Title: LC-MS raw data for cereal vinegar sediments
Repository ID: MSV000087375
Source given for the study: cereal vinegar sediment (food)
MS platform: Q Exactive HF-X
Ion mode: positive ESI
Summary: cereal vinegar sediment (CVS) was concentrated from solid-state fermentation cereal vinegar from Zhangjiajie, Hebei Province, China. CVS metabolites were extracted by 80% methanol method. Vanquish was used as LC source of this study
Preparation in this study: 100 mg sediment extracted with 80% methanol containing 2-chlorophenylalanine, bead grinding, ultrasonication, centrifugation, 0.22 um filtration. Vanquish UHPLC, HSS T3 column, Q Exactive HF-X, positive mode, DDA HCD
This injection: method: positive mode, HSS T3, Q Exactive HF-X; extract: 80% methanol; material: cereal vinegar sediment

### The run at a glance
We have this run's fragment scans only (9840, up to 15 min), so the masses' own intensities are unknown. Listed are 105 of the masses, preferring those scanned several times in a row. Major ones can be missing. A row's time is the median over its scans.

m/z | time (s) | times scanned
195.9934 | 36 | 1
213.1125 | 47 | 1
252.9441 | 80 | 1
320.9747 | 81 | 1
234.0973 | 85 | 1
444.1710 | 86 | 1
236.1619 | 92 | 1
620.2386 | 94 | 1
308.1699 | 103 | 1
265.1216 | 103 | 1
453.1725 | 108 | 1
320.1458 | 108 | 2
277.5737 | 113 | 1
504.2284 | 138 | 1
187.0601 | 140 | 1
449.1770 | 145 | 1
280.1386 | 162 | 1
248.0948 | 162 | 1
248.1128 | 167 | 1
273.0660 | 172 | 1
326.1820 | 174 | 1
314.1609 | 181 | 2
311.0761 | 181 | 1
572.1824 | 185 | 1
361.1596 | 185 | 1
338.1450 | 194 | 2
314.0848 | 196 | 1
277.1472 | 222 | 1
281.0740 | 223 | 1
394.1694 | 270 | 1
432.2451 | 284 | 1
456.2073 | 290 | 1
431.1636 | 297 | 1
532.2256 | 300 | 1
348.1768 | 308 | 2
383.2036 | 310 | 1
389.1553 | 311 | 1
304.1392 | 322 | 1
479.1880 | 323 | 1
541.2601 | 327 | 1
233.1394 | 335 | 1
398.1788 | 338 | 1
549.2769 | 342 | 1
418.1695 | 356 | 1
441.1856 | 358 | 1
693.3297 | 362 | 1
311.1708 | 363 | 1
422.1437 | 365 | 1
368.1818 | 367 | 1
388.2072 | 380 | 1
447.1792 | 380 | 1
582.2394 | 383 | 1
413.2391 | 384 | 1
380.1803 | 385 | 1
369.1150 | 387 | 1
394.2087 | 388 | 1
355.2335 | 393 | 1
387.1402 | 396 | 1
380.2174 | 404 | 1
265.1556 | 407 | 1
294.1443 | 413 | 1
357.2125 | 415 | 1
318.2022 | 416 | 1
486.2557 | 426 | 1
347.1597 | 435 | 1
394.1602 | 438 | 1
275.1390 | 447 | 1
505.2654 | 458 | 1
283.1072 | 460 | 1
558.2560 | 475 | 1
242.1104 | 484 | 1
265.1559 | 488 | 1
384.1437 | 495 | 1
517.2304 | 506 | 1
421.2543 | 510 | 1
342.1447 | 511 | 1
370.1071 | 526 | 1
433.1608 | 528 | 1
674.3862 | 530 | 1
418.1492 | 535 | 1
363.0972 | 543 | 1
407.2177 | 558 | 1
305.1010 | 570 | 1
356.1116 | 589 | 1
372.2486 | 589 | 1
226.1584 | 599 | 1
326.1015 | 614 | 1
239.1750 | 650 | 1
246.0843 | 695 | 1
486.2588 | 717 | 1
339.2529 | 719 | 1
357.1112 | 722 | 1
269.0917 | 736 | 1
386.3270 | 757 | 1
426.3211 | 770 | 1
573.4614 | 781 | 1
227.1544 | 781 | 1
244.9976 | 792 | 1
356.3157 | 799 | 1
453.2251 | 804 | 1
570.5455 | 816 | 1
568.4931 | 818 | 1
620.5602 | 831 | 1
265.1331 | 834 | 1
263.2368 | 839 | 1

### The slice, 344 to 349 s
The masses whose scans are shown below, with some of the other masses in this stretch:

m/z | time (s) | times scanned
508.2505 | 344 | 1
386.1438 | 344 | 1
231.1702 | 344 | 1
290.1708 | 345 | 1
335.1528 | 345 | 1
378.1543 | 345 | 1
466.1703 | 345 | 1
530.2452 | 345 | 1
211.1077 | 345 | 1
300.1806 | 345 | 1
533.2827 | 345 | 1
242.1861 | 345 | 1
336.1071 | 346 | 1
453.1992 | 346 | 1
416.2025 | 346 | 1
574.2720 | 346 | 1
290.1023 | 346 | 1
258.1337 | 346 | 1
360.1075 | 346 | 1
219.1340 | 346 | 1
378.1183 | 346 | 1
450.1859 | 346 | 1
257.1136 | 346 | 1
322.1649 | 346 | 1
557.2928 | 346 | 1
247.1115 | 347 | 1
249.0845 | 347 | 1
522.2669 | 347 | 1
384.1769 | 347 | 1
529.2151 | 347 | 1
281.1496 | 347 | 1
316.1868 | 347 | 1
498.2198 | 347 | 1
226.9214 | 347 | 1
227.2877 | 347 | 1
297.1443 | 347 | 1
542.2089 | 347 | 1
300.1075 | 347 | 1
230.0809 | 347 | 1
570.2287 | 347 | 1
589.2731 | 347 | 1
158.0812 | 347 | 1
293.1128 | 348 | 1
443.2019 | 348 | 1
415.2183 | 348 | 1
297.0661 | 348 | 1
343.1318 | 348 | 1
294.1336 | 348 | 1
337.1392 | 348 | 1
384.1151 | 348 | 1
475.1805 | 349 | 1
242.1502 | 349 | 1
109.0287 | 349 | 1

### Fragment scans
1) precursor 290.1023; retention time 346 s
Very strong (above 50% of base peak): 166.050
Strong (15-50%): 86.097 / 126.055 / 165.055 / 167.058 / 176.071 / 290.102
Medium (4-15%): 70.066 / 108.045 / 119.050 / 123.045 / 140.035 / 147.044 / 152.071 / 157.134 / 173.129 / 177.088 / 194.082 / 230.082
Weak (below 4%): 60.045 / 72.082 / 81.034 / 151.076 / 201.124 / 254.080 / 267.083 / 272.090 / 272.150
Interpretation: Ion formula C15H16NO5+; adduct and structure open. Confidence 0.99.
Assigned peaks:
70.066 C4H8N+
108.045 C6H6NO+
119.050 C8H7O+
123.045 C7H7O2+
126.055 C6H8NO2+
140.035 C6H6NO3+
147.044 C9H7O2+
152.071 C8H10NO2+
165.055 C9H9O3+
166.050 C8H8NO3+
167.058 C8H9NO3+•
176.071 C10H10NO2+
194.082 C10H12NO3+
230.082 C13H12NO3+
290.102 precursor

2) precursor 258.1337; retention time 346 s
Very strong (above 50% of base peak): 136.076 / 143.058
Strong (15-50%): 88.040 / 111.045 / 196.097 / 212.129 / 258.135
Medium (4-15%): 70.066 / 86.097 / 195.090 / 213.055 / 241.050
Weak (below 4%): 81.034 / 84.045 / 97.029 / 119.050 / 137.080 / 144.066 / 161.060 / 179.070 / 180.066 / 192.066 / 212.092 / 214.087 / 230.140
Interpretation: Ion formula C12H20NO5+; adduct and structure open. Confidence 1.00. Class: Carboxylic acids and derivatives.
Assigned peaks:
70.066 C4H8N+
86.097 C5H12N+
88.040 C3H6NO2+
111.045 C6H7O2+
136.076 C8H10NO+
196.097 C10H14NO3+
212.129 C11H18NO3+
258.135 precursor

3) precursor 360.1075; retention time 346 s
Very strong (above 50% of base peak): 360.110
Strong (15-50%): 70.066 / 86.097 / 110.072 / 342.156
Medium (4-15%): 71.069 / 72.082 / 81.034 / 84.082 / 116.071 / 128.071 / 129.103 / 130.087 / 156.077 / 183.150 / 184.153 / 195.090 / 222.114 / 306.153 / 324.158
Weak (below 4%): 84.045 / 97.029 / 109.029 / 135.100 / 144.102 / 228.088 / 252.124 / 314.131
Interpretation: Ion formula probably C18H18NO7+. This ion alone may not settle the call.

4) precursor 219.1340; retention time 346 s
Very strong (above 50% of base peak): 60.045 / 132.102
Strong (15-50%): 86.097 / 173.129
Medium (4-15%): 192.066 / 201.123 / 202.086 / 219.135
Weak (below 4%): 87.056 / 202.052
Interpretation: [M+H]+ of Serylleucine (C9H18N2O4); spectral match. CC(C)CC(NC(=O)C(N)CO)C(=O)O No standard was run, so an isomer is possible. Class: Organic acids and derivatives / Carboxylic acids and derivatives.
Assigned peaks:
60.045 C2H6NO+
86.097 C5H12N+
87.056 C3H7N2O+
132.102 C6H14NO2+
173.129 C8H17N2O2+
219.135 precursor

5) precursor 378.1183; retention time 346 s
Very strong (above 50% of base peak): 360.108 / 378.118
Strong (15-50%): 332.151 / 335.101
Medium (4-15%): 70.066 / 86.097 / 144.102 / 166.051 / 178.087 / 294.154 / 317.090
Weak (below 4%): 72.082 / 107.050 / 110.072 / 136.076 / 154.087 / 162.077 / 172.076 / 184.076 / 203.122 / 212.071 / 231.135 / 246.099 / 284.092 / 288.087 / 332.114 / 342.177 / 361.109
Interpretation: Ion formula probably C18H20NO8+. Confidence 0.72.
Assigned peaks:
70.066 C4H8N+
72.082 C4H10N+
86.097 C5H12N+
144.102 C7H14NO2+
154.087 C8H12NO2+
162.077 C6H12NO4+
166.051 C8H8NO3+
178.087 C10H12NO2+
246.099 C10H16NO6+
317.090 C16H15NO6+•
335.101 C16H17NO7+•
360.108 C18H18NO7+
378.118 precursor

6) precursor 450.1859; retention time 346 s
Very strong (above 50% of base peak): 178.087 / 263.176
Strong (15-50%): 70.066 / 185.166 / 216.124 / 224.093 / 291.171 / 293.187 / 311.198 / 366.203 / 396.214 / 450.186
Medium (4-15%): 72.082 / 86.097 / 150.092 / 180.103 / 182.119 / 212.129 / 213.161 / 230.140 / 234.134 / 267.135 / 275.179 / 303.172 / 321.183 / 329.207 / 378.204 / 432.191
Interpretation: By mass alone: 150.092 C9H12NO+, 86.097 C5H12N+, 72.082 C4H10N+, 70.066 C4H8N+. Possible markers: 70.066 (proline immonium). Formula candidates: C22H29FN3O4S+ 0.11. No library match.

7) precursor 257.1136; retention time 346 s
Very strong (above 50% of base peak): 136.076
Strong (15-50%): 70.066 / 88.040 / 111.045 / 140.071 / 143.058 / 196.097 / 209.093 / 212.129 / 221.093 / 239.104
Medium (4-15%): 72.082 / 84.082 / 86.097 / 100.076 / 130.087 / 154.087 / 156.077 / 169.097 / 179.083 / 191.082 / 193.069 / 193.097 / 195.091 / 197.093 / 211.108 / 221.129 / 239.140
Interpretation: Ion formula C11H17N2O5+; adduct and structure open. Confidence 1.00. Class: Carboxylic acids and derivatives. May be an in-source fragment.
Assigned peaks:
70.066 C4H8N+
72.082 C4H10N+
84.082 C5H10N+
86.097 C5H12N+
88.040 C3H6NO2+
100.076 C5H10NO+
111.045 C6H7O2+
130.087 C6H12NO2+
136.076 C8H10NO+
140.071 C7H10NO2+
154.087 C8H12NO2+
169.097 C8H13N2O2+
179.083 C9H11N2O2+
191.082 C10H11N2O2+
193.097 C10H13N2O2+
196.097 C10H14NO3+
197.093 C9H13N2O3+
209.093 C10H13N2O3+
211.108 C10H15N2O3+
221.093 C11H13N2O3+
239.104 C11H15N2O4+

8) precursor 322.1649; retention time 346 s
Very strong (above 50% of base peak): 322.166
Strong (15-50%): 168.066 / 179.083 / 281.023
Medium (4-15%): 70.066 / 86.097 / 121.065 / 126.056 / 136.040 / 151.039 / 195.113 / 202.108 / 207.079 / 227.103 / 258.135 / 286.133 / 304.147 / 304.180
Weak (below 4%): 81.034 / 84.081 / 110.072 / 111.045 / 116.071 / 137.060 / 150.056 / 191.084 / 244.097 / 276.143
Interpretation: Likely calcium adduct ion: CaC12H27N4O2Na+. Confidence 0.52.

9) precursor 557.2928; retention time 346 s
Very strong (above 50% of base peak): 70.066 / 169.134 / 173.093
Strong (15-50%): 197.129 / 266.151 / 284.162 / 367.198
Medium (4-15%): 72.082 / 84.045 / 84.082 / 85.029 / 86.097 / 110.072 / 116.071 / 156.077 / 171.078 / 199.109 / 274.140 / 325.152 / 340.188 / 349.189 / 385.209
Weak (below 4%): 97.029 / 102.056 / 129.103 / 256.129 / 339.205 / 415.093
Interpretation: By mass alone: 173.093 C7H13N2O3+, 169.134 C9H17N2O+, 116.071 C5H10NO2+, 110.072 C5H8N3+, 84.082 C5H10N+, 84.045 C4H6NO+, 72.082 C4H10N+, 70.066 C4H8N+. Possible markers: 70.066 (proline immonium). Formula candidates: C24H41N6O9+ 0.20. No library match.

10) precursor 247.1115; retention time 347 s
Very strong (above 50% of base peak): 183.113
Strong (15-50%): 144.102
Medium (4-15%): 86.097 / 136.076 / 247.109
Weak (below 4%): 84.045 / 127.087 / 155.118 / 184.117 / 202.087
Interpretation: Likely formula C10H18N2O3S ([M+H]+, ion C10H19N2O3S+). Confidence 0.95. Class: Carboxylic acids and derivatives.
Assigned peaks:
86.097 C5H12N+
136.076 C8H10NO+
144.102 C7H14NO2+
183.113 C9H15N2O2+
247.109 precursor

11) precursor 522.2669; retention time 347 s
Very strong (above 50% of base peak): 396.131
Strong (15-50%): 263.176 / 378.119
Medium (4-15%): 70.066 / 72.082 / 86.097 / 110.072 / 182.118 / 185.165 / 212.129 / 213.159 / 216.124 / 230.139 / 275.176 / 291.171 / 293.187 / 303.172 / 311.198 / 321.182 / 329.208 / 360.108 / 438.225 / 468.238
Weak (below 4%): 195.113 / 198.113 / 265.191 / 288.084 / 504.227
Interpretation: By mass alone: 110.072 C5H8N3+, 86.097 C5H12N+, 70.066 C4H8N+. No confident formula. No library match.

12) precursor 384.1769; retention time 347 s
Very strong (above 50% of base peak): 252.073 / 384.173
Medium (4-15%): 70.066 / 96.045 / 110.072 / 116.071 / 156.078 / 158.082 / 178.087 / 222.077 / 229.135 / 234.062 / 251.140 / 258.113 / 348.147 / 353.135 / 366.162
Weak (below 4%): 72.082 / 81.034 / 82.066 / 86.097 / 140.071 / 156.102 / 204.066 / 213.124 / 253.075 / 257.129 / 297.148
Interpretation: By mass alone: 158.082 C7H12NO3+, 156.078 C6H10N3O2+, 110.072 C5H8N3+, 96.045 C5H6NO+, 70.066 C4H8N+. No confident formula. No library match.

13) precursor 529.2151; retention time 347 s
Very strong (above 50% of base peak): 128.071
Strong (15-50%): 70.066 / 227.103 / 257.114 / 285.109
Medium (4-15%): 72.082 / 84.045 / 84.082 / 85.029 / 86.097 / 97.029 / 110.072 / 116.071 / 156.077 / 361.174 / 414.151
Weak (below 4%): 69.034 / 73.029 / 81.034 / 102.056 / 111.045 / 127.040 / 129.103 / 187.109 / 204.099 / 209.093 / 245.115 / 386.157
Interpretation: By mass alone: 156.077 C6H10N3O2+, 128.071 C6H10NO2+, 116.071 C5H10NO2+, 110.072 C5H8N3+, 86.097 C5H12N+, 72.082 C4H10N+, 70.066 C4H8N+. Possible markers: 70.066 (proline immonium). No confident formula. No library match.

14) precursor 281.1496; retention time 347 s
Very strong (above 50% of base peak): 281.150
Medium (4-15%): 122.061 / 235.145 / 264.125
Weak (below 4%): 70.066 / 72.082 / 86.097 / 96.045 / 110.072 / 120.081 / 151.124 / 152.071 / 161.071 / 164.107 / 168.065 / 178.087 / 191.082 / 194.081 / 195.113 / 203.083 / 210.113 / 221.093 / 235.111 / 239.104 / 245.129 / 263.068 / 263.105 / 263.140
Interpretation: Likely formula C14H20N2O4 ([M+H]+, ion C14H21N2O4+). Confidence 0.97. Class: Carboxylic acids and derivatives.
Assigned peaks:
70.066 C4H8N+
72.082 C4H10N+
86.097 C5H12N+
96.045 C5H6NO+
120.081 C8H10N+
122.061 C7H8NO+
151.124 C9H15N2+
152.071 C8H10NO2+
161.071 C9H9N2O+
164.107 C10H14NO+
178.087 C10H12NO2+
191.082 C10H11N2O2+
195.113 C10H15N2O2+
203.083 C11H11N2O2+
210.113 C11H16NO3+
221.093 C11H13N2O3+
235.145 C13H19N2O2+
239.104 C11H15N2O4+
245.129 C14H17N2O2+
263.140 C14H19N2O3+
281.150 precursor

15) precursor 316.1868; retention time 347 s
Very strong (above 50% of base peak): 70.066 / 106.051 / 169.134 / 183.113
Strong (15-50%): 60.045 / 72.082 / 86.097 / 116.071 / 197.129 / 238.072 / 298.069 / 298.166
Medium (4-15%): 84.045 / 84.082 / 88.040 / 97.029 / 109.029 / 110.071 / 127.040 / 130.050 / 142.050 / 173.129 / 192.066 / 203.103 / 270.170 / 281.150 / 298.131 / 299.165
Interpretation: Likely formula C14H25N3O5 ([M+H]+, ion C14H26N3O5+). Confidence 0.83.
Assigned peaks:
60.045 C2H6NO+
70.066 C4H8N+
72.082 C4H10N+
84.045 C4H6NO+
84.082 C5H10N+
86.097 C5H12N+
88.040 C3H6NO2+
97.029 C5H5O2+
106.051 C3H8NO3+
109.029 C6H5O2+
110.071 C5H8N3+
116.071 C5H10NO2+
127.040 C6H7O3+
130.050 C5H8NO3+
142.050 C6H8NO3+
169.134 C9H17N2O+
173.129 C8H17N2O2+
183.113 C9H15N2O2+
197.129 C10H17N2O2+
203.103 C8H15N2O4+
Possible structures for C14H25N3O5 [M+H]+ (probability):
0.20 Pro-Val-Thr, CC(C)C(NC(=O)C1CCCN1)C(=O)NC(C(=O)O)C(C)O
0.80 something else

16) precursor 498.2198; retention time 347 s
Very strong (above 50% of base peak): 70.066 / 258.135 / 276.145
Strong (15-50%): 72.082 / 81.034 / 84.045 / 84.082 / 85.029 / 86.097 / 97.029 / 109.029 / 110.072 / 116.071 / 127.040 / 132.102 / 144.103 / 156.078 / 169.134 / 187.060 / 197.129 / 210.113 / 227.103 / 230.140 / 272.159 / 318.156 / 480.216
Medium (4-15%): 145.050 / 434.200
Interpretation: Ion formula probably C20H36NO13+. Confidence 0.64.
Assigned peaks:
70.066 C4H8N+
72.082 C4H10N+
81.034 C5H5O+
84.045 C4H6NO+
84.082 C5H10N+
85.029 C4H5O2+
86.097 C5H12N+
97.029 C5H5O2+
109.029 C6H5O2+
116.071 C5H10NO2+
127.040 C6H7O3+
132.102 C6H14NO2+
144.103 C7H14NO2+
145.050 C6H9O4+
187.060 C8H11O5+
210.113 C11H16NO3+
230.140 C11H20NO4+
258.135 C12H20NO5+
276.145 C12H22NO6+
318.156 C14H24NO7+

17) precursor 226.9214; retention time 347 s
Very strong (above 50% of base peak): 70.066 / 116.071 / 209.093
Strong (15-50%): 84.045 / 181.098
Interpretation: No confident formula. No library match.

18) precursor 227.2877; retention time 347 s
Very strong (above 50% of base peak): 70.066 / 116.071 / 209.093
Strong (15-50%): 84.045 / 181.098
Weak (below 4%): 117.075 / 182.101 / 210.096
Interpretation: No confident formula. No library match.

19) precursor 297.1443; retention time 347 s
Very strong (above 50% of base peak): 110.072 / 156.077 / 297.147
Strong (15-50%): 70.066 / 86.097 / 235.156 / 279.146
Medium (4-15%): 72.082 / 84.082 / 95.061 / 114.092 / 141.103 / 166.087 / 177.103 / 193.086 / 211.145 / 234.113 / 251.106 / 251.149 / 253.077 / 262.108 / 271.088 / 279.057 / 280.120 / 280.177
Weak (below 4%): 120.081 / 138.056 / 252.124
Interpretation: Ion formula C14H21N2O5+; adduct and structure open. This ion alone may not settle the call.

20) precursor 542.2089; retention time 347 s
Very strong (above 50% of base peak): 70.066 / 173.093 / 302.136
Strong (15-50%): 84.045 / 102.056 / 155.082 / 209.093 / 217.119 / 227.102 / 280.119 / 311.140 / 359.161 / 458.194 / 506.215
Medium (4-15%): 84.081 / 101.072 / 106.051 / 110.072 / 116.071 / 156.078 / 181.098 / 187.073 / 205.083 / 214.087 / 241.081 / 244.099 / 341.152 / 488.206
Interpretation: By mass alone: 173.093 C7H13N2O3+, 156.078 C6H10N3O2+, 155.082 C7H11N2O2+, 116.071 C5H10NO2+, 110.072 C5H8N3+, 106.051 C3H8NO3+, 102.056 C4H8NO2+, 101.072 C4H9N2O+, 84.081 C5H10N+, 84.045 C4H6NO+, 70.066 C4H8N+. Possible markers: 84.045 (glutamate or glutamine fragment), 70.066 (proline immonium). Formula candidates: C22H32N5O11+ 0.13. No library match.

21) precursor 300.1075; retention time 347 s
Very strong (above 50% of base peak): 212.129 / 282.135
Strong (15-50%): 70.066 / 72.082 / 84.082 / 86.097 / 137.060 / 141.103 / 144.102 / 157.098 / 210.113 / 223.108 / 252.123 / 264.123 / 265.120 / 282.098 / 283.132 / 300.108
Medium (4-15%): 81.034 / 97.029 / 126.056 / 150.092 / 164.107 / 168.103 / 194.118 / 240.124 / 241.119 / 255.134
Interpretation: Ion formula probably C13H18NO7+. This scan alone may not settle the call. Confidence 0.71.
Assigned peaks:
70.066 C4H8N+
72.082 C4H10N+
81.034 C5H5O+
84.082 C5H10N+
86.097 C5H12N+
97.029 C5H5O2+
126.056 C6H8NO2+
137.060 C8H9O2+
144.102 C7H14NO2+
150.092 C9H12NO+
164.107 C10H14NO+
168.103 C9H14NO2+
194.118 C11H16NO2+
210.113 C11H16NO3+
212.129 C11H18NO3+
282.098 C13H16NO6+
300.108 precursor

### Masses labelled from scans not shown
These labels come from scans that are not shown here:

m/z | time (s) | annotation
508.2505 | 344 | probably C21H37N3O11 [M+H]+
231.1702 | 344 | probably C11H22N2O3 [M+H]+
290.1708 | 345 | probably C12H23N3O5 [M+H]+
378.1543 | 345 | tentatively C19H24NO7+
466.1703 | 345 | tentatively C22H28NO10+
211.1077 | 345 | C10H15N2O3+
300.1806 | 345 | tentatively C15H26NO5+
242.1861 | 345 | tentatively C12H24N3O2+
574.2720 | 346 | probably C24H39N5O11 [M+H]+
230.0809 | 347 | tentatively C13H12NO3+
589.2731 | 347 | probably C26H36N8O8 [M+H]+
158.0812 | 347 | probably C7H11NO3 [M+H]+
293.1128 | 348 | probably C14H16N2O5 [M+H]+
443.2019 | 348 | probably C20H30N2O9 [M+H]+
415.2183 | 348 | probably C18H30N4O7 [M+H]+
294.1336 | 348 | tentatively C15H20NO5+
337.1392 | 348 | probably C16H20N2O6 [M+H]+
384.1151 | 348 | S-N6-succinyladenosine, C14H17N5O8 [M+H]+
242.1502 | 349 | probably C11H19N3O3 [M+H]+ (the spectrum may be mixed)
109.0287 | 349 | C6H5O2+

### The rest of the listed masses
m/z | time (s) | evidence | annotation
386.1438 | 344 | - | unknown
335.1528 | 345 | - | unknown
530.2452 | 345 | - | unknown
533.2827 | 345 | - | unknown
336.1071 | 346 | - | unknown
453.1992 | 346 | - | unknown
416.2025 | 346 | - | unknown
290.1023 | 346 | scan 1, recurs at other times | C15H16NO5+ (perhaps background, or a peak's tail)
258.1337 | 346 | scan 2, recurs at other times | C12H20NO5+ (perhaps background, or a peak's tail)
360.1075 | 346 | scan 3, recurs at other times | tentatively C18H18NO7+ (perhaps background, or a peak's tail)
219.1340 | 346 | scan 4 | putatively Serylleucine or an isomer, C9H18N2O4 [M+H]+
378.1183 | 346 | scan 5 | tentatively C18H20NO8+
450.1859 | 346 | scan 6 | unknown
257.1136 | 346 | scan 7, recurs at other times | C11H17N2O5+ (perhaps background, or a peak's tail)
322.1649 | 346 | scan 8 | probably a calcium adduct ion
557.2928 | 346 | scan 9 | unknown
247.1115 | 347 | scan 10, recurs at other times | probably C10H18N2O3S [M+H]+ (perhaps background, or a peak's tail)
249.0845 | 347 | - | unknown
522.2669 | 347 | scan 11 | unknown
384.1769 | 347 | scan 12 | unknown
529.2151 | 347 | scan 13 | unknown
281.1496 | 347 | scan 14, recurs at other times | probably C14H20N2O4 [M+H]+ (perhaps background, or a peak's tail)
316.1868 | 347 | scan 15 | probably C14H25N3O5 [M+H]+
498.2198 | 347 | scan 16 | tentatively C20H36NO13+
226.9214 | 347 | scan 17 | unknown
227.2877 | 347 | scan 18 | unknown
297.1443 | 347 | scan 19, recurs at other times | probably C14H21N2O5+ (perhaps background, or a peak's tail)
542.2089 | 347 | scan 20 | unknown
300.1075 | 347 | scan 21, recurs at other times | tentatively C13H18NO7+ (perhaps background, or a peak's tail)
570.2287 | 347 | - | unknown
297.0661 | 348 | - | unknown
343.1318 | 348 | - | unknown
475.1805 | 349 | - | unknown